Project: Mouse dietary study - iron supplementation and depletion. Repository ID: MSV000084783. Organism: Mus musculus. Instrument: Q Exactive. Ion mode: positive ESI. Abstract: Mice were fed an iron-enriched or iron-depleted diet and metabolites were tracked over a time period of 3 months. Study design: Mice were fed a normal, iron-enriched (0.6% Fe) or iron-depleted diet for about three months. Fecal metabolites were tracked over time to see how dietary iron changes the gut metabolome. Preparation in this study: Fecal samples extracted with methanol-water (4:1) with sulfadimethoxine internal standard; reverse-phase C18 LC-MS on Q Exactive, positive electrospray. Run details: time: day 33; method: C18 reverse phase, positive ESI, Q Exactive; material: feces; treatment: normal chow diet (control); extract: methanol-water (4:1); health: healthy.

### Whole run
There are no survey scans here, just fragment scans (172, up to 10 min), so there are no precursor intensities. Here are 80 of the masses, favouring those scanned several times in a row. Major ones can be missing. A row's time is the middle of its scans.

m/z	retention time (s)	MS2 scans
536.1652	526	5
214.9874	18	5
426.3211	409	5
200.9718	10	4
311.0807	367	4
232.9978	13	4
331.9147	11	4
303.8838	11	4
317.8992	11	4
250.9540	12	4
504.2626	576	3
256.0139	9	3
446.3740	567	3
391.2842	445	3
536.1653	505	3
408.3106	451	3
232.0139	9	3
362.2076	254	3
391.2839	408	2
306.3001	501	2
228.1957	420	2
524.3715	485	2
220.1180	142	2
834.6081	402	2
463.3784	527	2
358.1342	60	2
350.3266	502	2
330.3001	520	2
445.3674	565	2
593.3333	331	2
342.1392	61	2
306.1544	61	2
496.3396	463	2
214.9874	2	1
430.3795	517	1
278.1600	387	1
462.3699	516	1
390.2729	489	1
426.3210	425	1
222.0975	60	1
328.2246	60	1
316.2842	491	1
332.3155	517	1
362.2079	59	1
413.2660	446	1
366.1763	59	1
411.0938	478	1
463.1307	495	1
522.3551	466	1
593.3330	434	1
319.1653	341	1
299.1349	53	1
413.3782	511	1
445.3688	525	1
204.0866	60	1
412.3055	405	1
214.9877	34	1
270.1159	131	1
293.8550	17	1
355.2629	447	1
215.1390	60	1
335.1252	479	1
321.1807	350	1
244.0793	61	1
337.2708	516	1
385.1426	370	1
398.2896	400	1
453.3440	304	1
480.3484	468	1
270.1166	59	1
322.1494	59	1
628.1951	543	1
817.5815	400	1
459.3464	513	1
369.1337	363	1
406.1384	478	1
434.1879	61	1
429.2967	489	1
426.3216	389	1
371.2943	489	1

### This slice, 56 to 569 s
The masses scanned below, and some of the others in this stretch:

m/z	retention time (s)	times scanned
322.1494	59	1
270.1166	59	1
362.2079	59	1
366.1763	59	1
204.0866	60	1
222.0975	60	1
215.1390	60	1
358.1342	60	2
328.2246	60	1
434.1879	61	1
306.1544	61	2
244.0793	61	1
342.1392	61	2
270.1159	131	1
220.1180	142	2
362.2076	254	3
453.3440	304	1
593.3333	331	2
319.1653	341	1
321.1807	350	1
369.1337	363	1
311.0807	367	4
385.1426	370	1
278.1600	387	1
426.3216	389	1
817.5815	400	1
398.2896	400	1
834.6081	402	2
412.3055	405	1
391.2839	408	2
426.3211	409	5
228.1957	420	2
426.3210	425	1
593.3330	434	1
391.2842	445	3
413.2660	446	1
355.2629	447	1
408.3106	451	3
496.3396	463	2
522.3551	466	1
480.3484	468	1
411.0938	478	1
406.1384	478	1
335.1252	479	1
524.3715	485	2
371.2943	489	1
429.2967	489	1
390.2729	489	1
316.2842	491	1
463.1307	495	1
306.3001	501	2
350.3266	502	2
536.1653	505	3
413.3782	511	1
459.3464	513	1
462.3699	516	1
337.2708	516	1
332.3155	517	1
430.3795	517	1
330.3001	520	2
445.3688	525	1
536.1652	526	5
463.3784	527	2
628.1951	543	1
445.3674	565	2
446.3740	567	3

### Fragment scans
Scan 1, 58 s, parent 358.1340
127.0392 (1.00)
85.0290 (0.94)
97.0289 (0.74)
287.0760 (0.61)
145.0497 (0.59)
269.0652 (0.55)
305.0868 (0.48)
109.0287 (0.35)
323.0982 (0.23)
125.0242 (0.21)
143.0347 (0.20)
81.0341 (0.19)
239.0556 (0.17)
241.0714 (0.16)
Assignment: Ion C12H24NO11+, likely [M+NH4]+ of C12H20O11; structure open.
Peak assignments: m/z 81.0341 C5H5O+; m/z 85.0290 C4H5O2+; m/z 97.0289 C5H5O2+; m/z 109.0287 C6H5O2+; m/z 125.0242 C6H5O3+; m/z 127.0392 C6H7O3+; m/z 143.0347 C6H7O4+; m/z 145.0497 C6H9O4+; m/z 239.0556 C11H11O6+; m/z 241.0714 C11H13O6+; m/z 269.0652 C12H13O7+; m/z 287.0760 C12H15O8+; m/z 305.0868 C12H17O9+ (2 H2O + NH3 lost); m/z 323.0982 C12H19O10+ (H2O + NH3 lost)

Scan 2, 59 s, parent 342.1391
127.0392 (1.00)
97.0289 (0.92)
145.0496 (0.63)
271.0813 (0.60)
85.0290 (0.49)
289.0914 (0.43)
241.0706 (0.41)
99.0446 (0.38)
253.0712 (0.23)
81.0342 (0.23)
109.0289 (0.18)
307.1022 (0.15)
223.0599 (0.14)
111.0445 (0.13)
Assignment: Ion C12H24NO10+, likely [M+NH4]+ of C12H20O10; structure open.
Peak assignments: m/z 81.0342 C5H5O+; m/z 85.0290 C4H5O2+; m/z 97.0289 C5H5O2+; m/z 99.0446 C5H7O2+; m/z 109.0289 C6H5O2+; m/z 111.0445 C6H7O2+; m/z 127.0392 C6H7O3+; m/z 145.0496 C6H9O4+ (C6H15NO6 lost); m/z 223.0599 C11H11O5+; m/z 241.0706 C11H13O6+; m/z 253.0712 C12H13O6+; m/z 271.0813 C12H15O7+; m/z 289.0914 C12H17O8+ (2 H2O + NH3 lost); m/z 307.1022 C12H19O9+ (H2O + NH3 lost)

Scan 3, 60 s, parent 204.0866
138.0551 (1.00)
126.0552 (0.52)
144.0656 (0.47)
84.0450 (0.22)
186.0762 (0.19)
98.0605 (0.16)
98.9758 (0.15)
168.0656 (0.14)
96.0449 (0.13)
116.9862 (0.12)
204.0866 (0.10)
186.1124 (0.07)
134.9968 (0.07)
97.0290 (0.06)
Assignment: The ion is C8H14NO5+.
Peak assignments: m/z 84.0450 C4H6NO+ (C4H8O4 lost); m/z 96.0449 C5H6NO+ (C3H8O4 lost); m/z 97.0290 C5H5O2+ (C3H9NO3 lost); m/z 98.0605 C5H8NO+ (C3H6O4 lost); m/z 126.0552 C6H8NO2+ (C2H6O3 lost); m/z 138.0551 C7H8NO2+; m/z 144.0656 C6H10NO3+ (C2H4O2 lost); m/z 168.0656 C8H10NO3+ (2 H2O lost); m/z 186.0762 C8H12NO4+ (H2O lost); m/z 204.0866 C8H14NO5+ precursor

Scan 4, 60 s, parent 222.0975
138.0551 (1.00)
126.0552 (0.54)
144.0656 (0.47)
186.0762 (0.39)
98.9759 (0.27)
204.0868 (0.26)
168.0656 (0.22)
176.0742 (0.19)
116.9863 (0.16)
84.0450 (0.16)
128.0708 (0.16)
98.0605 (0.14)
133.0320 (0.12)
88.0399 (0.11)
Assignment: [M+H]+ of C8H15NO6; probably N-acetylglucosamine, CC(=O)NC1C(O)OC(CO)C(O)C1O or a near isomer. Class: Organooxygen compounds.
Peak assignments: m/z 84.0450 C4H6NO+ (C4H10O5 lost); m/z 88.0399 C3H6NO2+ (C5H10O4 lost); m/z 98.0605 C5H8NO+ (C3H8O5 lost); m/z 126.0552 C6H8NO2+; m/z 128.0708 C6H10NO2+ (C2H6O4 lost); m/z 138.0551 C7H8NO2+; m/z 144.0656 C6H10NO3+ (C2H6O3 lost); m/z 168.0656 C8H10NO3+ (3 H2O lost); m/z 186.0762 C8H12NO4+ (2 H2O lost); m/z 204.0868 C8H14NO5+ (H2O lost)

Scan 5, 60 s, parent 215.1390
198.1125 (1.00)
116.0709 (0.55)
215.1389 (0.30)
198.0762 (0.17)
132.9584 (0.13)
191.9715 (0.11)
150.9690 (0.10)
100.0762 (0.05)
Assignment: Ion C10H19N2O3+, likely [M+H]+ of C10H18N2O3; structure open.
Peak assignments: m/z 100.0762 C5H10NO+ (C5H9NO2 lost); m/z 116.0709 C5H10NO2+ (C5H9NO lost); m/z 198.1125 C10H16NO3+ (NH3 lost); m/z 215.1389 C10H19N2O3+ precursor

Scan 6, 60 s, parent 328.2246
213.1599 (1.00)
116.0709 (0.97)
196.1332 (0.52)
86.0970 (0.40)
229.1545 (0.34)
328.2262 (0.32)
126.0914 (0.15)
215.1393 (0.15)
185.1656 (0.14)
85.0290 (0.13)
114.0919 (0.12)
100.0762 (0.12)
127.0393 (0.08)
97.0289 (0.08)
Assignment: Ion C16H30N3O4+, likely [M+H]+ of C16H29N3O4; structure open. Class: Carboxylic acids and derivatives.
Peak assignments: m/z 85.0290 C4H5O2+; m/z 86.0970 C5H12N+; m/z 97.0289 C5H5O2+; m/z 100.0762 C5H10NO+; m/z 114.0919 C6H12NO+; m/z 116.0709 C5H10NO2+; m/z 126.0914 C7H12NO+; m/z 127.0393 C6H7O3+; m/z 185.1656 C10H21N2O+ (C6H9NO3 lost); m/z 196.1332 C11H18NO2+ (C5H12N2O2 lost); m/z 213.1599 C11H21N2O2+ (C5H9NO2 lost); m/z 215.1393 C10H19N2O3+ (C6H11NO lost); m/z 229.1545 C11H21N2O3+ (C5H9NO lost); m/z 328.2262 C16H30N3O4+ precursor
Possible structures for C16H29N3O4 [M+H]+ (probability): 15% Val-Leu-Pro, CC(C)CC(NC(=O)C(N)C(C)C)C(=O)N1CCCC1C(=O)O; 10% Val-Ile-Pro, CCC(C)C(NC(=O)C(N)C(C)C)C(=O)N1CCCC1C(=O)O; 5% Ile-Val-Pro, CCC(C)C(N)C(=O)NC(C(=O)N1CCCC1C(=O)O)C(C)C; 5% Leu-Val-Pro, CC(C)CC(N)C(=O)NC(C(=O)N1CCCC1C(=O)O)C(C)C; 65% none of these

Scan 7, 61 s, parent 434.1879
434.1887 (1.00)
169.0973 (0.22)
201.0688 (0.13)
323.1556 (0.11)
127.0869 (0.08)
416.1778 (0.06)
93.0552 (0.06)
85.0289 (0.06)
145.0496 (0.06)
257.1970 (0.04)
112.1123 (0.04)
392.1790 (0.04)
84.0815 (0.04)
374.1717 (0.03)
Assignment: Ion C17H32N5O4S2+, likely [M+H]+ of C17H31N5O4S2; structure open. A better scan would help confirm this.
Peak assignments: m/z 84.0815 C5H10N+; m/z 85.0289 C4H5O2+; m/z 93.0552 C3H9O3+; m/z 112.1123 C7H14N+; m/z 127.0869 C6H11N2O+; m/z 145.0496 C6H9O4+; m/z 169.0973 C8H13N2O2+; m/z 201.0688 C8H13N2O2S+; m/z 257.1970 C12H25N4O2+ (C5H7NO2S2 lost); m/z 323.1556 C15H23N4O2S+; m/z 392.1790 C15H30N5O3S2+ (C2H2O lost); m/z 416.1778 C17H30N5O3S2+ (H2O lost); m/z 434.1887 C17H32N5O4S2+ precursor

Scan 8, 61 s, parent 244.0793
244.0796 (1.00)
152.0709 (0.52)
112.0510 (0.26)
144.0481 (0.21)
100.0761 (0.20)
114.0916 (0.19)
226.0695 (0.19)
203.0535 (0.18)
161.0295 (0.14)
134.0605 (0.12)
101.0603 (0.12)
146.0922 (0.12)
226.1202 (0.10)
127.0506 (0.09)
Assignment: Comes out with scan 4, and the two masses fit one molecule, C8H15NO6, as [M+H]+ there and [M+Na]+ here. The ion is then C8H15NNaO6+.
Peak assignments: m/z 100.0761 C5H10NO+ (C3H5NaO5 lost); m/z 101.0603 C5H9O2+ (C3H6NNaO4 lost); m/z 114.0916 C6H12NO+ (C2H3NaO5 lost); m/z 134.0605 C8H8NO+; m/z 152.0709 C8H10NO2+; m/z 203.0535 C6H12NaO6+ (C2H3N lost); m/z 226.0695 C8H13NNaO5+ (H2O lost); m/z 244.0796 C8H15NNaO6+ precursor
Possible structures for C8H15NO6 [M+Na]+ (probability): 16% N-Acetyl-D-Mannosamine, CC(=O)NC(C=O)C(O)C(O)C(O)CO; 9% N-acetylglucosamine, CC(=O)NC1C(O)OC(CO)C(O)C1O; 75% none of these

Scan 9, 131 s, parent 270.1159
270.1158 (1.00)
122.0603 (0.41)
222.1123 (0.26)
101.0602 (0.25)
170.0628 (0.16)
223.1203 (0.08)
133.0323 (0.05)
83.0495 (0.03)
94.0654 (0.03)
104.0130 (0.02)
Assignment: Mass differences fit CH4S to 222.1123. Ranked ion formulas (unconfirmed): C13H20NO3S+, score 0.89. If right, neutral C13H19NO3S, [M+H]+. If C13H20NO3S+: fragment formulas: 222.1123 C12H16NO3+, 170.0628 C8H12NOS+, 133.0323 C5H9O2S+, 122.0603 C7H8NO+, 101.0602 C5H9O2+, 94.0654 C6H8N+, 83.0495 C5H7O+.

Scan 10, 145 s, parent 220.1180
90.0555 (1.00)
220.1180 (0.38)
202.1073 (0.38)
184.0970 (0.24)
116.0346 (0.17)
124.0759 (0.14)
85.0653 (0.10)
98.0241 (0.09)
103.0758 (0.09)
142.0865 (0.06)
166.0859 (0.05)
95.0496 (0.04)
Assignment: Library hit: pantothenic acid; C9H17NO5; [M+H]+; CC(C)(CO)C(O)C(=O)NCCC(=O)O.
Peak assignments: m/z 85.0653 C5H9O+ (C4H9NO4 lost); m/z 90.0555 C3H8NO2+ (C6H10O3 lost); m/z 95.0496 C6H7O+; m/z 98.0241 C4H4NO2+; m/z 103.0758 C5H11O2+ (C4H7NO3 lost); m/z 116.0346 C4H6NO3+ (C5H12O2 lost); m/z 124.0759 C7H10NO+; m/z 142.0865 C7H12NO2+ (C2H6O3 lost); m/z 166.0859 C9H12NO2+ (3 H2O lost); m/z 184.0970 C9H14NO3+ (2 H2O lost); m/z 202.1073 C9H16NO4+ (H2O lost); m/z 220.1180 C9H18NO5+ precursor

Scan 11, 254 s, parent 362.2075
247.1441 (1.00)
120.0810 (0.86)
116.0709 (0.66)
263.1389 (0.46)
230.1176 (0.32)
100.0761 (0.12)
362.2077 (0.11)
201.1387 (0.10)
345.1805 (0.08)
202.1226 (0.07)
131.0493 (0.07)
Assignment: Tentatively Val-Phe-Pro, CC(C)C(N)C(=O)NC(Cc1ccccc1)C(=O)N1CCCC1C(=O)O or a related isomer (C19H27N3O4, [M+H]+). Class: Carboxylic acids and derivatives.
Peak assignments: m/z 100.0761 C5H10NO+; m/z 116.0709 C5H10NO2+; m/z 120.0810 C8H10N+; m/z 131.0493 C9H7O+; m/z 201.1387 C13H17N2+ (C6H11NO4 lost); m/z 202.1226 C13H16NO+ (C6H12N2O3 lost); m/z 230.1176 C14H16NO2+ (C5H12N2O2 lost); m/z 247.1441 C14H19N2O2+ (C5H9NO2 lost); m/z 263.1389 C14H19N2O3+ (C5H9NO lost); m/z 345.1805 C19H25N2O4+ (NH3 lost); m/z 362.2077 C19H28N3O4+ precursor

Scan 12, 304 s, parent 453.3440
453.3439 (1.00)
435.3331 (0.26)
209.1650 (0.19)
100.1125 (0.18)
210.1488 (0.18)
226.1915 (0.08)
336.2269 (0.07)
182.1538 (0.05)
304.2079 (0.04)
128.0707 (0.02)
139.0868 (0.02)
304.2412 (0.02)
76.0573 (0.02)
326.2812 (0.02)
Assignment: The ion is C24H45N4O4+. Class: Lactams.
Peak assignments: m/z 100.1125 C6H14N+; m/z 128.0707 C6H10NO2+; m/z 139.0868 C7H11N2O+; m/z 182.1538 C11H20NO+; m/z 209.1650 C12H21N2O+; m/z 210.1488 C12H20NO2+; m/z 226.1915 C12H24N3O+; m/z 326.2812 C18H36N3O2+ (C6H9NO2 lost); m/z 435.3331 C24H43N4O3+ (H2O lost); m/z 453.3439 C24H45N4O4+ precursor

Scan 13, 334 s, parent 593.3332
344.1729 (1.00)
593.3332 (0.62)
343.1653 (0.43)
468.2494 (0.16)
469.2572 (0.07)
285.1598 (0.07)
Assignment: Ion C33H45N4O6+, likely [M+H]+ of C33H44N4O6; structure open.
Peak assignments: m/z 285.1598 C17H21N2O2+; m/z 343.1653 C19H23N2O4+; m/z 344.1729 C19H24N2O4+•; m/z 468.2494 C26H34N3O5+ (C7H11NO lost); m/z 593.3332 C33H45N4O6+ precursor
Possible structures for C33H44N4O6 [M+H]+ (probability): 16% CCC1=C(C)C(Cc2[nH]c(C=C3N=C(CC4NC(=O)C(C)C4CC)C(C)=C3CCC(=O)O)c(CCC(=O)O)c2C)NC1=O (in silico); 84% none of these

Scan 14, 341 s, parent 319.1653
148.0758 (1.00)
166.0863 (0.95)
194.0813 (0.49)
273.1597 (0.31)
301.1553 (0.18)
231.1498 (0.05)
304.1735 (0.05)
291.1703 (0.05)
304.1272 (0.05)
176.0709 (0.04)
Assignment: Ion C17H23N2O4+, likely [M+H]+ of C17H22N2O4; structure open.
Peak assignments: m/z 148.0758 C9H10NO+ (C8H13NO3 lost); m/z 166.0863 C9H12NO2+ (C8H11NO2 lost); m/z 176.0709 C10H10NO2+ (C7H13NO2 lost); m/z 194.0813 C10H12NO3+ (C7H11NO lost); m/z 231.1498 C14H19N2O+ (C3H4O3 lost); m/z 273.1597 C16H21N2O2+ (CH2O2 lost); m/z 291.1703 C16H23N2O3+ (CO lost); m/z 301.1553 C17H21N2O3+ (H2O lost)

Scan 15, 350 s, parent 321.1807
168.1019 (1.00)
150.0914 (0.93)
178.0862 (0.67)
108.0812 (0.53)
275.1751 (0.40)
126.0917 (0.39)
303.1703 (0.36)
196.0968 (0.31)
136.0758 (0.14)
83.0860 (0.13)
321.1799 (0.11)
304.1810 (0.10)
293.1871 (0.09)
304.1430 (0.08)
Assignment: Ion C17H25N2O4+, likely [M+H]+ of C17H24N2O4; structure open.
Peak assignments: m/z 83.0860 C6H11+; m/z 108.0812 C7H10N+; m/z 126.0917 C7H12NO+ (C10H13NO3 lost); m/z 136.0758 C8H10NO+ (C9H15NO3 lost); m/z 150.0914 C9H12NO+ (C8H13NO3 lost); m/z 168.1019 C9H14NO2+ (C8H11NO2 lost); m/z 178.0862 C10H12NO2+ (C7H13NO2 lost); m/z 196.0968 C10H14NO3+ (C7H11NO lost); m/z 275.1751 C16H23N2O2+ (CH2O2 lost); m/z 293.1871 C16H25N2O3+ (CO lost); m/z 303.1703 C17H23N2O3+ (H2O lost); m/z 321.1799 C17H25N2O4+ precursor

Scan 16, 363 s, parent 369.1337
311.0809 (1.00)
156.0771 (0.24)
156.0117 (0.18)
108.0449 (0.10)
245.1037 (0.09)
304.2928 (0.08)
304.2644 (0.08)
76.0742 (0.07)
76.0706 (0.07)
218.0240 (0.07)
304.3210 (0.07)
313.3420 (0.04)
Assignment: By mass alone: 108.0449 C6H6NO+.

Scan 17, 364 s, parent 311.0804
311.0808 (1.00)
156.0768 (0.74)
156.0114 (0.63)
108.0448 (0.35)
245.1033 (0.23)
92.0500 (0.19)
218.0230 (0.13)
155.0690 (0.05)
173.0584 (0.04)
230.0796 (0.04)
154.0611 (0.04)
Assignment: [M+H]+ of Sulfadimethoxine (C12H14N4O4S); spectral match. c1cc(N)ccc1S(=O)(=O)Nc1cc(OC)nc(OC)n1. Class: Benzene and substituted derivatives.
Peak assignments: m/z 92.0500 C6H6N+; m/z 108.0448 C6H6NO+; m/z 154.0611 C6H8N3O2+ (C6H7NO2S lost); m/z 156.0114 C6H6NO2S+ (C6H9N3O2 lost); m/z 156.0768 C6H10N3O2+ (C6H5NO2S lost); m/z 218.0230 C6H8N3O4S+ (C6H7N lost); m/z 245.1033 C12H13N4O2+ (H2O2S lost); m/z 311.0808 C12H15N4O4S+ precursor

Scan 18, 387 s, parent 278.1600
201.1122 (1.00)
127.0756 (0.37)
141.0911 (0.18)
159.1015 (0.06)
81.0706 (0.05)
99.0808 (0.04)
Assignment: Ion C12H24NO6+, likely [M+NH4]+ of C12H20O6; structure open.
Peak assignments: m/z 81.0706 C6H9+ (C6H15NO6 lost); m/z 99.0808 C6H11O+ (C6H13NO5 lost); m/z 127.0756 C7H11O2+ (C5H13NO4 lost); m/z 141.0911 C8H13O2+ (C4H11NO4 lost); m/z 159.1015 C8H15O3+ (C4H9NO3 lost); m/z 201.1122 C10H17O4+ (C2H7NO2 lost)

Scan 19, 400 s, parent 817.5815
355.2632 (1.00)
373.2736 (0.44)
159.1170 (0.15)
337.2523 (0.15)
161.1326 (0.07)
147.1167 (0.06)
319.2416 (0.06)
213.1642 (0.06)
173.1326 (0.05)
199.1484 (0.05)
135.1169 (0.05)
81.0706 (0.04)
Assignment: The ion is C48H81O10+. Class: Steroids and steroid derivatives.
Peak assignments: m/z 81.0706 C6H9+; m/z 135.1169 C10H15+; m/z 147.1167 C11H15+; m/z 159.1170 C12H15+; m/z 161.1326 C12H17+; m/z 173.1326 C13H17+; m/z 199.1484 C15H19+; m/z 213.1642 C16H21+; m/z 319.2416 C24H31+; m/z 337.2523 C24H33O+; m/z 355.2632 C24H35O2+; m/z 373.2736 C24H37O3+

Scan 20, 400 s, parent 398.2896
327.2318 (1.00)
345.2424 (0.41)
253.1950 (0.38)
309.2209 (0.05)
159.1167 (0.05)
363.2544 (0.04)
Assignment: Ion C22H40NO5+, likely [M+NH4]+ of C22H36O5; structure open. Class: Steroids and steroid derivatives.
Peak assignments: m/z 159.1167 C12H15+; m/z 253.1950 C19H25+; m/z 309.2209 C22H29O+; m/z 327.2318 C22H31O2+; m/z 345.2424 C22H33O3+ (2 H2O + NH3 lost); m/z 363.2544 C22H35O4+ (H2O + NH3 lost)
Possible structures for C22H36O5 [M+NH4]+ (probability): 40% Bisnorcholic acid, CC(C(=O)O)C1CCC2C3C(O)CC4CC(O)CCC4(C)C3CC(O)C12C; 8% Dinoravicholic acid, CC(C(=O)O)C1C(O)CC2C3C(O)CC4CC(O)CCC4(C)C3CCC21C; 5% Dinorhyocholic acid, CC(C(=O)O)C1CCC2C3C(O)C(O)C4CC(O)CCC4(C)C3CCC12C; 47% none of these

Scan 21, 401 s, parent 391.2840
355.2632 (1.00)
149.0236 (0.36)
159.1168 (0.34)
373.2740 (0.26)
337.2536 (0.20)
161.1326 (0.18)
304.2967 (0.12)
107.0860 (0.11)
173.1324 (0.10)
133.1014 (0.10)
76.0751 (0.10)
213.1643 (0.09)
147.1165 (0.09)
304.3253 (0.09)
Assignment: The ion is C24H39O4+. Class: Steroids and steroid derivatives.
Peak assignments: m/z 107.0860 C8H11+; m/z 133.1014 C10H13+; m/z 147.1165 C11H15+; m/z 149.0236 C8H5O3+; m/z 159.1168 C12H15+; m/z 161.1326 C12H17+; m/z 173.1324 C13H17+; m/z 213.1643 C16H21+ (C8H18O4 lost); m/z 337.2536 C24H33O+ (3 H2O lost); m/z 355.2632 C24H35O2+ (2 H2O lost); m/z 373.2740 C24H37O3+ (H2O lost)

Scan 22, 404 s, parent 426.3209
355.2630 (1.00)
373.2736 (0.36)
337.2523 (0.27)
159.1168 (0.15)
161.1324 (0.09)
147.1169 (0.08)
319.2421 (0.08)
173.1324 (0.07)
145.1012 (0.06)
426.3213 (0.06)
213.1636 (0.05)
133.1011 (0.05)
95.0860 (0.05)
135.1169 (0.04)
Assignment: [M+NH4]+ of C24H40O5, probably Muricholic acid, CC(CCC(=O)O)C1CCC2C3C(O)C(O)C4CC(O)CCC4(C)C3CCC12C. Class: Steroids and steroid derivatives.
Peak assignments: m/z 95.0860 C7H11+; m/z 133.1011 C10H13+; m/z 135.1169 C10H15+; m/z 145.1012 C11H13+; m/z 147.1169 C11H15+; m/z 159.1168 C12H15+; m/z 161.1324 C12H17+; m/z 173.1324 C13H17+; m/z 213.1636 C16H21+; m/z 337.2523 C24H33O+; m/z 355.2630 C24H35O2+; m/z 373.2736 C24H37O3+ (2 H2O + NH3 lost); m/z 426.3213 C24H44NO5+ precursor
Possible structures for C24H40O5 [M+NH4]+ (probability): 73% Muricholic acid, CC(CCC(=O)O)C1CCC2C3C(O)C(O)C4CC(O)CCC4(C)C3CCC12C; 5% CC(CCC(=O)O)C1CCC2C3C(O)CC4CC(O)CCC4(C)C3C(O)CC12C; 22% none of these

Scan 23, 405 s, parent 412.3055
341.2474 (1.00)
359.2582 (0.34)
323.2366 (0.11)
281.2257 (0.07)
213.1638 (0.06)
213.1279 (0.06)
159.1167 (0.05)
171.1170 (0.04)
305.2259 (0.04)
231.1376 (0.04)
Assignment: Tentatively Norcholic acid, CC(CC(=O)O)C1CCC2C3C(O)CC4CC(O)CCC4(C)C3CC(O)C12C (C23H38O5, [M+NH4]+). Class: Steroids and steroid derivatives.
Peak assignments: m/z 159.1167 C12H15+; m/z 171.1170 C13H15+; m/z 213.1279 C15H17O+; m/z 213.1638 C16H21+; m/z 281.2257 C21H29+; m/z 323.2366 C23H31O+; m/z 341.2474 C23H33O2+; m/z 359.2582 C23H35O3+ (2 H2O + NH3 lost)
Possible structures for C23H38O5 [M+NH4]+ (probability): 53% Norcholic acid, CC(CC(=O)O)C1CCC2C3C(O)CC4CC(O)CCC4(C)C3CC(O)C12C; 8% CC(CCC(=O)O)C1CCC2C1C(O)CC1C2C(O)CC2CC(O)CCC21C; 5% CC(CCC(=O)O)C1CCC2C3C(O)CC4CC(O)CCC4C3CC(O)C12C; 4% Noravicholic acid, CC(CC(=O)O)C1C(O)CC2C3C(O)CC4CC(O)CCC4(C)C3CCC21C; 4% CC(CCC(=O)O)C1C(O)CC2C1CCC1C2C(O)CC2CC(O)CCC21C; 26% none of these

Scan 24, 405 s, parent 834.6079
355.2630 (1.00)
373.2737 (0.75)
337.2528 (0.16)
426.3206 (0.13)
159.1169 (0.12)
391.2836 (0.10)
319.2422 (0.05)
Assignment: Best ion formula, uncertain: C48H84NO10+.
Peak assignments: m/z 159.1169 C12H15+; m/z 319.2422 C24H31+; m/z 337.2528 C24H33O+; m/z 355.2630 C24H35O2+; m/z 373.2737 C24H37O3+; m/z 391.2836 C24H39O4+; m/z 426.3206 C24H44NO5+

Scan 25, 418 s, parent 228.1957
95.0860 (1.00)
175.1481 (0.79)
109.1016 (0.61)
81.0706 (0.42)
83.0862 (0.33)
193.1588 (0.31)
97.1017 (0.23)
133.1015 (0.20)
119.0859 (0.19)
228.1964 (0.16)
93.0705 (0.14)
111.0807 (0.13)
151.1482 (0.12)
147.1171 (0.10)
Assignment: The ion is C13H26NO2+. Class: Fatty Acyls.
Peak assignments: m/z 81.0706 C6H9+ (C7H17NO2 lost); m/z 83.0862 C6H11+ (C7H15NO2 lost); m/z 93.0705 C7H9+; m/z 95.0860 C7H11+ (C6H15NO2 lost); m/z 97.1017 C7H13+ (C6H13NO2 lost); m/z 109.1016 C8H13+ (C5H13NO2 lost); m/z 111.0807 C7H11O+ (C6H15NO lost); m/z 119.0859 C9H11+; m/z 133.1015 C10H13+; m/z 147.1171 C11H15+; m/z 151.1482 C11H19+ (C2H7NO2 lost); m/z 175.1481 C13H19+ (2 H2O + NH3 lost); m/z 193.1588 C13H21O+ (H2O + NH3 lost); m/z 228.1964 C13H26NO2+ precursor

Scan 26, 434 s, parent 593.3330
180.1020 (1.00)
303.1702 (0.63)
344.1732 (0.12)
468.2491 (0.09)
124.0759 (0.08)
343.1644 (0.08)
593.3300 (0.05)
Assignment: [M+H]+ of C33H44N4O6, probably Urobilinogen, CCC1=C(C)C(Cc2[nH]c(Cc3[nH]c(CC4NC(=O)C(C)=C4CC)c(C)c3CCC(=O)O)c(CCC(=O)O)c2C)NC1=O. Class: Tetrapyrroles and derivatives.
Peak assignments: m/z 124.0759 C7H10NO+; m/z 180.1020 C10H14NO2+; m/z 303.1702 C17H23N2O3+; m/z 343.1644 C19H23N2O4+; m/z 344.1732 C19H24N2O4+•; m/z 468.2491 C26H34N3O5+ (C7H11NO lost); m/z 593.3300 C33H45N4O6+ precursor
Possible structures for C33H44N4O6 [M+H]+ (probability): 70% Urobilinogen, CCC1=C(C)C(Cc2[nH]c(Cc3[nH]c(CC4NC(=O)C(C)=C4CC)c(C)c3CCC(=O)O)c(CCC(=O)O)c2C)NC1=O; 6% CCC1=C(C)C(Cc2[nH]c(Cc3[nH]c(CC4NC(=O)C(CC)=C4C)c(C)c3CCC(=O)O)c(CCC(=O)O)c2C)NC1=O; 24% none of these

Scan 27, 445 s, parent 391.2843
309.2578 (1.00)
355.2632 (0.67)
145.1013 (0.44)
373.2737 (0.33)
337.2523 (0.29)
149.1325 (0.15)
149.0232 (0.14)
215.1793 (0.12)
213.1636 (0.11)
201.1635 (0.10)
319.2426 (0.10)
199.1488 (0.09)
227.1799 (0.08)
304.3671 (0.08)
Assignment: [M+H]+ of 12-Ketolithocholic acid (C24H38O4); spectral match. CC(CCC(=O)O)C1CCC2C3CCC4CC(O)CCC4(C)C3CC(=O)C12C. Class: Lipids and lipid-like molecules / Steroids and steroid derivatives.
Peak assignments: m/z 145.1013 C11H13+; m/z 149.1325 C11H17+; m/z 199.1488 C15H19+ (C9H20O4 lost); m/z 201.1635 C15H21+ (C9H18O4 lost); m/z 213.1636 C16H21+ (C8H18O4 lost); m/z 215.1793 C16H23+ (C8H16O4 lost); m/z 227.1799 C17H23+ (C7H16O4 lost); m/z 309.2578 C23H33+; m/z 319.2426 C24H31+; m/z 337.2523 C24H33O+ (3 H2O lost); m/z 355.2632 C24H35O2+ (2 H2O lost); m/z 373.2737 C24H37O3+ (H2O lost)

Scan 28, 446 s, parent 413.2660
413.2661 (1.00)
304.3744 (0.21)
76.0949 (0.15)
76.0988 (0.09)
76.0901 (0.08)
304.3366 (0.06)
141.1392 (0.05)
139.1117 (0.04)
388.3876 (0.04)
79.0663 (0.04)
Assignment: Comes out with scan 27, and the two masses fit one molecule, C24H38O4, as [M+H]+ there and [M+Na]+ here. The ion is then C24H38NaO4+.

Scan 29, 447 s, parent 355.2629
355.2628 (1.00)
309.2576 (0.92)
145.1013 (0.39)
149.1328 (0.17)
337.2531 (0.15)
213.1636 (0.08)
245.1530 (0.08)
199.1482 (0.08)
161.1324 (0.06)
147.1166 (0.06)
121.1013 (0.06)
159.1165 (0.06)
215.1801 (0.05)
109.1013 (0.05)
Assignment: Elutes with scan 27, and the two masses fit one molecule, C24H38O4, as [M+H]+ there and [M+H-2H2O]+ here. So this ion is probably C24H35O2+.
Peak assignments: m/z 109.1013 C8H13+; m/z 121.1013 C9H13+; m/z 145.1013 C11H13+; m/z 147.1166 C11H15+; m/z 149.1328 C11H17+; m/z 159.1165 C12H15+ (C12H20O2 lost); m/z 161.1324 C12H17+ (C12H18O2 lost); m/z 199.1482 C15H19+ (C9H16O2 lost); m/z 213.1636 C16H21+ (C8H14O2 lost); m/z 215.1801 C16H23+ (C8H12O2 lost); m/z 245.1530 C16H21O2+ (C8H14 lost); m/z 309.2576 C23H33+ (CH2O2 lost); m/z 337.2531 C24H33O+ (H2O lost); m/z 355.2628 C24H35O2+ precursor

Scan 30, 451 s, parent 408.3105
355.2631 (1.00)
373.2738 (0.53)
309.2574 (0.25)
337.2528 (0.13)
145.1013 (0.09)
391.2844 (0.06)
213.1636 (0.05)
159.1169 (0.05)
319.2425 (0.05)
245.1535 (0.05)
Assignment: Tentatively 7alpha-hydroxy-3-oxo-5beta-cholan-24-oate, CC(CCC(=O)O)C1CCC2C3C(O)CC4CC(=O)CCC4(C)C3CCC12C or a related isomer (C24H38O4, [M+NH4]+). Class: Steroids and steroid derivatives.
Peak assignments: m/z 145.1013 C11H13+; m/z 159.1169 C12H15+; m/z 213.1636 C16H21+; m/z 309.2574 C23H33+; m/z 319.2425 C24H31+; m/z 337.2528 C24H33O+; m/z 355.2631 C24H35O2+ (2 H2O + NH3 lost); m/z 373.2738 C24H37O3+ (H2O + NH3 lost); m/z 391.2844 C24H39O4+ (NH3 lost)

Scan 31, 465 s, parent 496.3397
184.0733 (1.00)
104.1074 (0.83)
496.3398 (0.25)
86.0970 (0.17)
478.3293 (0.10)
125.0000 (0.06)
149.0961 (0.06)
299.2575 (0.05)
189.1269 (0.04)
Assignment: Level 3: LPC 16:0 | C24H50NO7P | [M+H]+.
Peak assignments: m/z 86.0970 C5H12N+; m/z 104.1074 C5H14NO+; m/z 125.0000 C2H6O4P+; m/z 149.0961 C10H13O+; m/z 184.0733 C5H15NO4P+; m/z 189.1269 C13H17O+; m/z 299.2575 C18H35O3+ (C6H16NO4P lost); m/z 478.3293 C24H49NO6P+ (H2O lost); m/z 496.3398 C24H51NO7P+ precursor

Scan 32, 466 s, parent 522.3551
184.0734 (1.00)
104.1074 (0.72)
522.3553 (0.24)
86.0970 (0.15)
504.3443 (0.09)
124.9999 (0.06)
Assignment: Lipid: LPC 18:1 (C26H52NO7P, [M+H]+).
Peak assignments: m/z 86.0970 C5H12N+; m/z 104.1074 C5H14NO+; m/z 124.9999 C2H6O4P+; m/z 184.0734 C5H15NO4P+; m/z 504.3443 C26H51NO6P+ (H2O lost); m/z 522.3553 C26H53NO7P+ precursor

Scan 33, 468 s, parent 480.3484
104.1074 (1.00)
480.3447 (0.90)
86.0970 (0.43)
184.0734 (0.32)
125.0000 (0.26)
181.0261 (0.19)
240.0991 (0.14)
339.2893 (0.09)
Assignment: By mass alone: 104.1074 C5H14NO+, 86.0970 C5H12N+. Often a marker: 104.1074 (choline); isomers are possible.

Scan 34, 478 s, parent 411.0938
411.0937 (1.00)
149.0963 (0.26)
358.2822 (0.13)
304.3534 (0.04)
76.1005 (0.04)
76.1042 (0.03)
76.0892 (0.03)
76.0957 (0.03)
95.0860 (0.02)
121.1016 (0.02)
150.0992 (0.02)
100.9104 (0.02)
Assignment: By mass alone: 149.0963 C10H13O+, 121.1016 C9H13+, 95.0860 C7H11+.

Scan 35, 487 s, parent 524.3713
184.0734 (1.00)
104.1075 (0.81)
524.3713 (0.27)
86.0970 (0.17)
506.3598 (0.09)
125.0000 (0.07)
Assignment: LPC 18:0, C26H54NO7P, [M+H]+; lysophosphatidylcholine by its class-specific fragments.
Peak assignments: m/z 86.0970 C5H12N+; m/z 104.1075 C5H14NO+; m/z 125.0000 C2H6O4P+; m/z 184.0734 C5H15NO4P+; m/z 506.3598 C26H53NO6P+ (H2O lost); m/z 524.3713 C26H55NO7P+ precursor

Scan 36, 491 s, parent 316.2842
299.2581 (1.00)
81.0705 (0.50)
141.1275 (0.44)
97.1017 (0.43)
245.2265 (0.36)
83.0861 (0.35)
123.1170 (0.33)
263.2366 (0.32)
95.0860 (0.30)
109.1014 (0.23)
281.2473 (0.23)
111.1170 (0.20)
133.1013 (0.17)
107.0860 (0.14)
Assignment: The ion is C18H38NO3+. Class: Fatty Acyls.
Peak assignments: m/z 81.0705 C6H9+; m/z 83.0861 C6H11+; m/z 95.0860 C7H11+; m/z 97.1017 C7H13+; m/z 107.0860 C8H11+; m/z 109.1014 C8H13+; m/z 111.1170 C8H15+; m/z 123.1170 C9H15+; m/z 133.1013 C10H13+; m/z 141.1275 C9H17O+ (C9H21NO2 lost); m/z 245.2265 C18H29+; m/z 263.2366 C18H31O+ (2 H2O + NH3 lost); m/z 281.2473 C18H33O2+ (H2O + NH3 lost); m/z 299.2581 C18H35O3+ (NH3 lost)

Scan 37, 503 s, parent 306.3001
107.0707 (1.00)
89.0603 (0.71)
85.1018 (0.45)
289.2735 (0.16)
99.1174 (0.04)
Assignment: Ion C17H40NO3+, likely [M+NH4]+ of C17H36O3; structure open. Class: Organooxygen compounds.
Peak assignments: m/z 85.1018 C6H13+; m/z 99.1174 C7H15+; m/z 107.0707 C4H11O3+ (C13H29N lost); m/z 289.2735 C17H37O3+ (NH3 lost)
Possible structures for C17H36O3 [M+NH4]+ (probability): 16% 2-(2-tridecoxyethoxy)ethanol, CCCCCCCCCCCCCOCCOCCO; 8% 2-[2-(11-methyldodecoxy)ethoxy]ethanol, CC(C)CCCCCCCCCCOCCOCCO; 3% CCC(C)CCCCCCCCCOCCOCCO (in silico); 73% none of these

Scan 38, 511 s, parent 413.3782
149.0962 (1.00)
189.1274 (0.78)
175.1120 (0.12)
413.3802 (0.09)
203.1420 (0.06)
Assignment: The ion is C29H49O+. Class: Prenol lipids.
Peak assignments: m/z 149.0962 C10H13O+; m/z 175.1120 C12H15O+; m/z 189.1274 C13H17O+; m/z 413.3802 C29H49O+ precursor

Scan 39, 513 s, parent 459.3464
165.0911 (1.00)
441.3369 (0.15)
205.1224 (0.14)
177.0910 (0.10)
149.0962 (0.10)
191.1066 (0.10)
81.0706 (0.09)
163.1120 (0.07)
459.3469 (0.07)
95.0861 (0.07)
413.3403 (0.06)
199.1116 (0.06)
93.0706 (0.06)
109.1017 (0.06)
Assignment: The ion is C29H47O4+. Class: Prenol lipids.
Peak assignments: m/z 81.0706 C6H9+; m/z 93.0706 C7H9+; m/z 95.0861 C7H11+; m/z 109.1017 C8H13+; m/z 149.0962 C10H13O+; m/z 163.1120 C11H15O+; m/z 165.0911 C10H13O2+; m/z 177.0910 C11H13O2+; m/z 191.1066 C12H15O2+; m/z 199.1116 C14H15O+; m/z 205.1224 C13H17O2+; m/z 413.3403 C28H45O2+ (CH2O2 lost); m/z 441.3369 C29H45O3+ (H2O lost); m/z 459.3469 C29H47O4+ precursor

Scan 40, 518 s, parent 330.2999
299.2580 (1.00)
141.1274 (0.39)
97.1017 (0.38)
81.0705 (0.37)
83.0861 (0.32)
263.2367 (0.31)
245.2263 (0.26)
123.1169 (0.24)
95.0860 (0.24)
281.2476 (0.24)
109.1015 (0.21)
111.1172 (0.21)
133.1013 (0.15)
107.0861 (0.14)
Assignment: The ion is C19H40NO3+.
Peak assignments: m/z 81.0705 C6H9+; m/z 83.0861 C6H11+; m/z 95.0860 C7H11+; m/z 97.1017 C7H13+; m/z 107.0861 C8H11+; m/z 109.1015 C8H13+; m/z 111.1172 C8H15+; m/z 123.1169 C9H15+; m/z 133.1013 C10H13+; m/z 141.1274 C9H17O+ (C10H23NO2 lost); m/z 245.2263 C18H29+; m/z 263.2367 C18H31O+; m/z 281.2476 C18H33O2+; m/z 299.2580 C18H35O3+ (CH5N lost)

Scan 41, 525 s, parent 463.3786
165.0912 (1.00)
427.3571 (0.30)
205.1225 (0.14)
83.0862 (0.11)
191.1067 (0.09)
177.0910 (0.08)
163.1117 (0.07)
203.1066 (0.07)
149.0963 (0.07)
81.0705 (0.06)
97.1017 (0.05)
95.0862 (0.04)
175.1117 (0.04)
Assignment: Ion C29H51O4+, likely [M+H]+ of C29H50O4; structure open. Class: Prenol lipids.
Peak assignments: m/z 81.0705 C6H9+; m/z 83.0862 C6H11+; m/z 95.0862 C7H11+; m/z 97.1017 C7H13+; m/z 149.0963 C10H13O+; m/z 163.1117 C11H15O+; m/z 165.0912 C10H13O2+; m/z 175.1117 C12H15O+; m/z 177.0910 C11H13O2+; m/z 191.1067 C12H15O2+; m/z 203.1066 C13H15O2+; m/z 205.1225 C13H17O2+; m/z 427.3571 C29H47O2+ (2 H2O lost)
Possible structures for C29H50O4 [M+H]+ (probability): 24% Cc1c(C)c2c(c(C)c1O)CCC(C)(CCCC(C)CCCC(C)(O)CCCC(C)(C)O)O2; 9% Cc1c(C)c2c(c(C)c1O)CCC(C)(CCCC(C)CC(O)CC(C)CCCC(C)(C)O)O2; 67% none of these

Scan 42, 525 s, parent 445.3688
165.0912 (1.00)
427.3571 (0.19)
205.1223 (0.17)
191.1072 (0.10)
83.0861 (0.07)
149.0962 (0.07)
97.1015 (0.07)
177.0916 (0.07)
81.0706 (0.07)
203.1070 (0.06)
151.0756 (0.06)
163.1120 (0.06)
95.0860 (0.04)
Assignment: Appears at about the same time as scan 41, and the two masses fit one molecule, C29H50O4, as [M+H]+ there and [M+H-H2O]+ here. That would make the ion C29H49O3+.
Peak assignments: m/z 81.0706 C6H9+; m/z 83.0861 C6H11+; m/z 95.0860 C7H11+; m/z 97.1015 C7H13+; m/z 149.0962 C10H13O+; m/z 151.0756 C9H11O2+; m/z 163.1120 C11H15O+; m/z 165.0912 C10H13O2+; m/z 177.0916 C11H13O2+; m/z 191.1072 C12H15O2+; m/z 203.1070 C13H15O2+; m/z 205.1223 C13H17O2+; m/z 427.3571 C29H47O2+ (H2O lost)

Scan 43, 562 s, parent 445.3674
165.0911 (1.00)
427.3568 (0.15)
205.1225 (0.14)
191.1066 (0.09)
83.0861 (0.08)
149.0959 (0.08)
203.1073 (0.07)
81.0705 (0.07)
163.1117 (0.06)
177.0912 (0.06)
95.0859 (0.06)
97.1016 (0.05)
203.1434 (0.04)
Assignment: The ion is C29H49O3+. Class: Prenol lipids.
Peak assignments: m/z 81.0705 C6H9+; m/z 83.0861 C6H11+; m/z 95.0859 C7H11+; m/z 97.1016 C7H13+; m/z 149.0959 C10H13O+; m/z 163.1117 C11H15O+; m/z 165.0911 C10H13O2+; m/z 177.0912 C11H13O2+; m/z 191.1066 C12H15O2+; m/z 203.1073 C13H15O2+; m/z 203.1434 C14H19O+; m/z 205.1225 C13H17O2+; m/z 427.3568 C29H47O2+ (H2O lost)

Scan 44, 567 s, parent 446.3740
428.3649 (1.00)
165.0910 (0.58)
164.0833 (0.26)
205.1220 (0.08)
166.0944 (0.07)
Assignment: C27H48N3O2+ fits the precursor's mass; [M+H]+ of C27H47N3O2. Structure not assigned.
Peak assignments: m/z 164.0833 C10H12O2+•; m/z 165.0910 C10H13O2+; m/z 205.1220 C13H17O2+; m/z 428.3649 C27H46N3O+ (H2O lost)

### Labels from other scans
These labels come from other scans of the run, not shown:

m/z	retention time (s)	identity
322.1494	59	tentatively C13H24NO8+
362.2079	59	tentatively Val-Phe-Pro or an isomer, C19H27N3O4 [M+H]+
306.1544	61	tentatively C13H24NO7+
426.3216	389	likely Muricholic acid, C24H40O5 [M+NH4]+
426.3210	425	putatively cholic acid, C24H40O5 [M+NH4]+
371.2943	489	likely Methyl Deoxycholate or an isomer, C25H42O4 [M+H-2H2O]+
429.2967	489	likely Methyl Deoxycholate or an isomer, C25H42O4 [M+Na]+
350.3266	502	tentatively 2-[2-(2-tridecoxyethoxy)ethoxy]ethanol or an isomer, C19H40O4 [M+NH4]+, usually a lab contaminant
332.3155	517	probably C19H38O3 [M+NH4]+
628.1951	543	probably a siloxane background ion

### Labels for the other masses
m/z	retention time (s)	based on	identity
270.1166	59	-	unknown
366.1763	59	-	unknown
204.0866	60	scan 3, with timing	probably [M+H-H2O]+ of the molecule that gives 222.0975 (likely N-acetylglucosamine or an isomer)
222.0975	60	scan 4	likely N-acetylglucosamine or an isomer, C8H15NO6 [M+H]+
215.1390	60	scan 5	probably C10H18N2O3 [M+H]+
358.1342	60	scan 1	probably C12H20O11 [M+NH4]+
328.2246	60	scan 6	probably C16H29N3O4 [M+H]+
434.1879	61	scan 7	probably C17H31N5O4S2 [M+H]+
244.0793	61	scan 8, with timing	probably [M+Na]+ of the molecule that gives 222.0975 (likely N-acetylglucosamine or an isomer)
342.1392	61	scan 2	probably C12H20O10 [M+NH4]+
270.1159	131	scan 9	unknown
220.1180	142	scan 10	putatively pantothenic acid, C9H17NO5 [M+H]+
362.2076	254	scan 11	tentatively Val-Phe-Pro or an isomer, C19H27N3O4 [M+H]+
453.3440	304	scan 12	C24H45N4O4+
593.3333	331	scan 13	probably C33H44N4O6 [M+H]+
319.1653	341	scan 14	probably C17H22N2O4 [M+H]+
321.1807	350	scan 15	probably C17H24N2O4 [M+H]+
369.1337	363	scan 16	unknown
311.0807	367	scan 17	putatively Sulfadimethoxine, C12H14N4O4S [M+H]+, often an added standard
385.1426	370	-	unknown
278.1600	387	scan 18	probably C12H20O6 [M+NH4]+
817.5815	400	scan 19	C48H81O10+
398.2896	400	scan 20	probably C22H36O5 [M+NH4]+
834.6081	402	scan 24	tentatively C48H84NO10+
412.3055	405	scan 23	tentatively Norcholic acid, C23H38O5 [M+NH4]+
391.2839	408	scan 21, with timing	probably [M+H-H2O]+ of the molecule that gives 426.3211 (likely Muricholic acid)
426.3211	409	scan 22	likely Muricholic acid, C24H40O5 [M+NH4]+
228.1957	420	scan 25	C13H26NO2+
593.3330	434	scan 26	likely Urobilinogen, C33H44N4O6 [M+H]+
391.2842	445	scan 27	putatively 12-Ketolithocholic acid, C24H38O4 [M+H]+
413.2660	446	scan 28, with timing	probably [M+Na]+ of the molecule that gives 391.2842 (putatively 12-Ketolithocholic acid)
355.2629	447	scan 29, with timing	probably [M+H-2H2O]+ of the molecule that gives 391.2842 (putatively 12-Ketolithocholic acid)
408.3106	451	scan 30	tentatively 7alpha-hydroxy-3-oxo-5beta-cholan-24-oate or an isomer, C24H38O4 [M+NH4]+
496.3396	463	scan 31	LPC 16:0, C24H50NO7P [M+H]+
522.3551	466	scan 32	LPC 18:1, C26H52NO7P [M+H]+
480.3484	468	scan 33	unknown
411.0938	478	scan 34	unknown
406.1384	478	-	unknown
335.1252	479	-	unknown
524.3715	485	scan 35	LPC 18:0, C26H54NO7P [M+H]+
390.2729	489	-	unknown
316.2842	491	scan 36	C18H38NO3+
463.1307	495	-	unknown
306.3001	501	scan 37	probably C17H36O3 [M+NH4]+
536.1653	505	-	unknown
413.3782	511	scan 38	C29H49O+
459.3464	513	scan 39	C29H47O4+
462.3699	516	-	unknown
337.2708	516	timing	probably [M+Na]+ of the molecule that gives 332.3155 (C19H38O3)
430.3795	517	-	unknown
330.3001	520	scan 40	C19H40NO3+
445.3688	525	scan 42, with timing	probably [M+H-H2O]+ of the molecule that gives 463.3784 (C29H50O4)
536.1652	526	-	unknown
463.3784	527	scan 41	probably C29H50O4 [M+H]+
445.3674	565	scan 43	C29H49O3+
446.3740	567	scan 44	probably C27H47N3O2 [M+H]+

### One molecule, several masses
- At 60 s, 3 masses probably come from one molecule, likely N-acetylglucosamine or an isomer (C8H15NO6): 222.0975 [M+H]+, 244.0793 [M+Na]+ and 204.0866 [M+H-H2O]+.
- At 409 s, 2 masses probably come from one molecule, likely Muricholic acid (C24H40O5): 426.3211 [M+NH4]+ and 391.2839 [M+H-H2O]+.
- At 445 s, 3 masses probably come from one molecule, putatively 12-Ketolithocholic acid (C24H38O4): 391.2842 [M+H]+, 413.2660 [M+Na]+ and 355.2629 [M+H-2H2O]+.
- At 517 s, 2 masses probably come from one molecule, C19H38O3: 332.3155 [M+NH4]+ and 337.2708 [M+Na]+.
- At 527 s, 2 masses probably come from one molecule, C29H50O4: 463.3784 [M+H]+ and 445.3688 [M+H-H2O]+.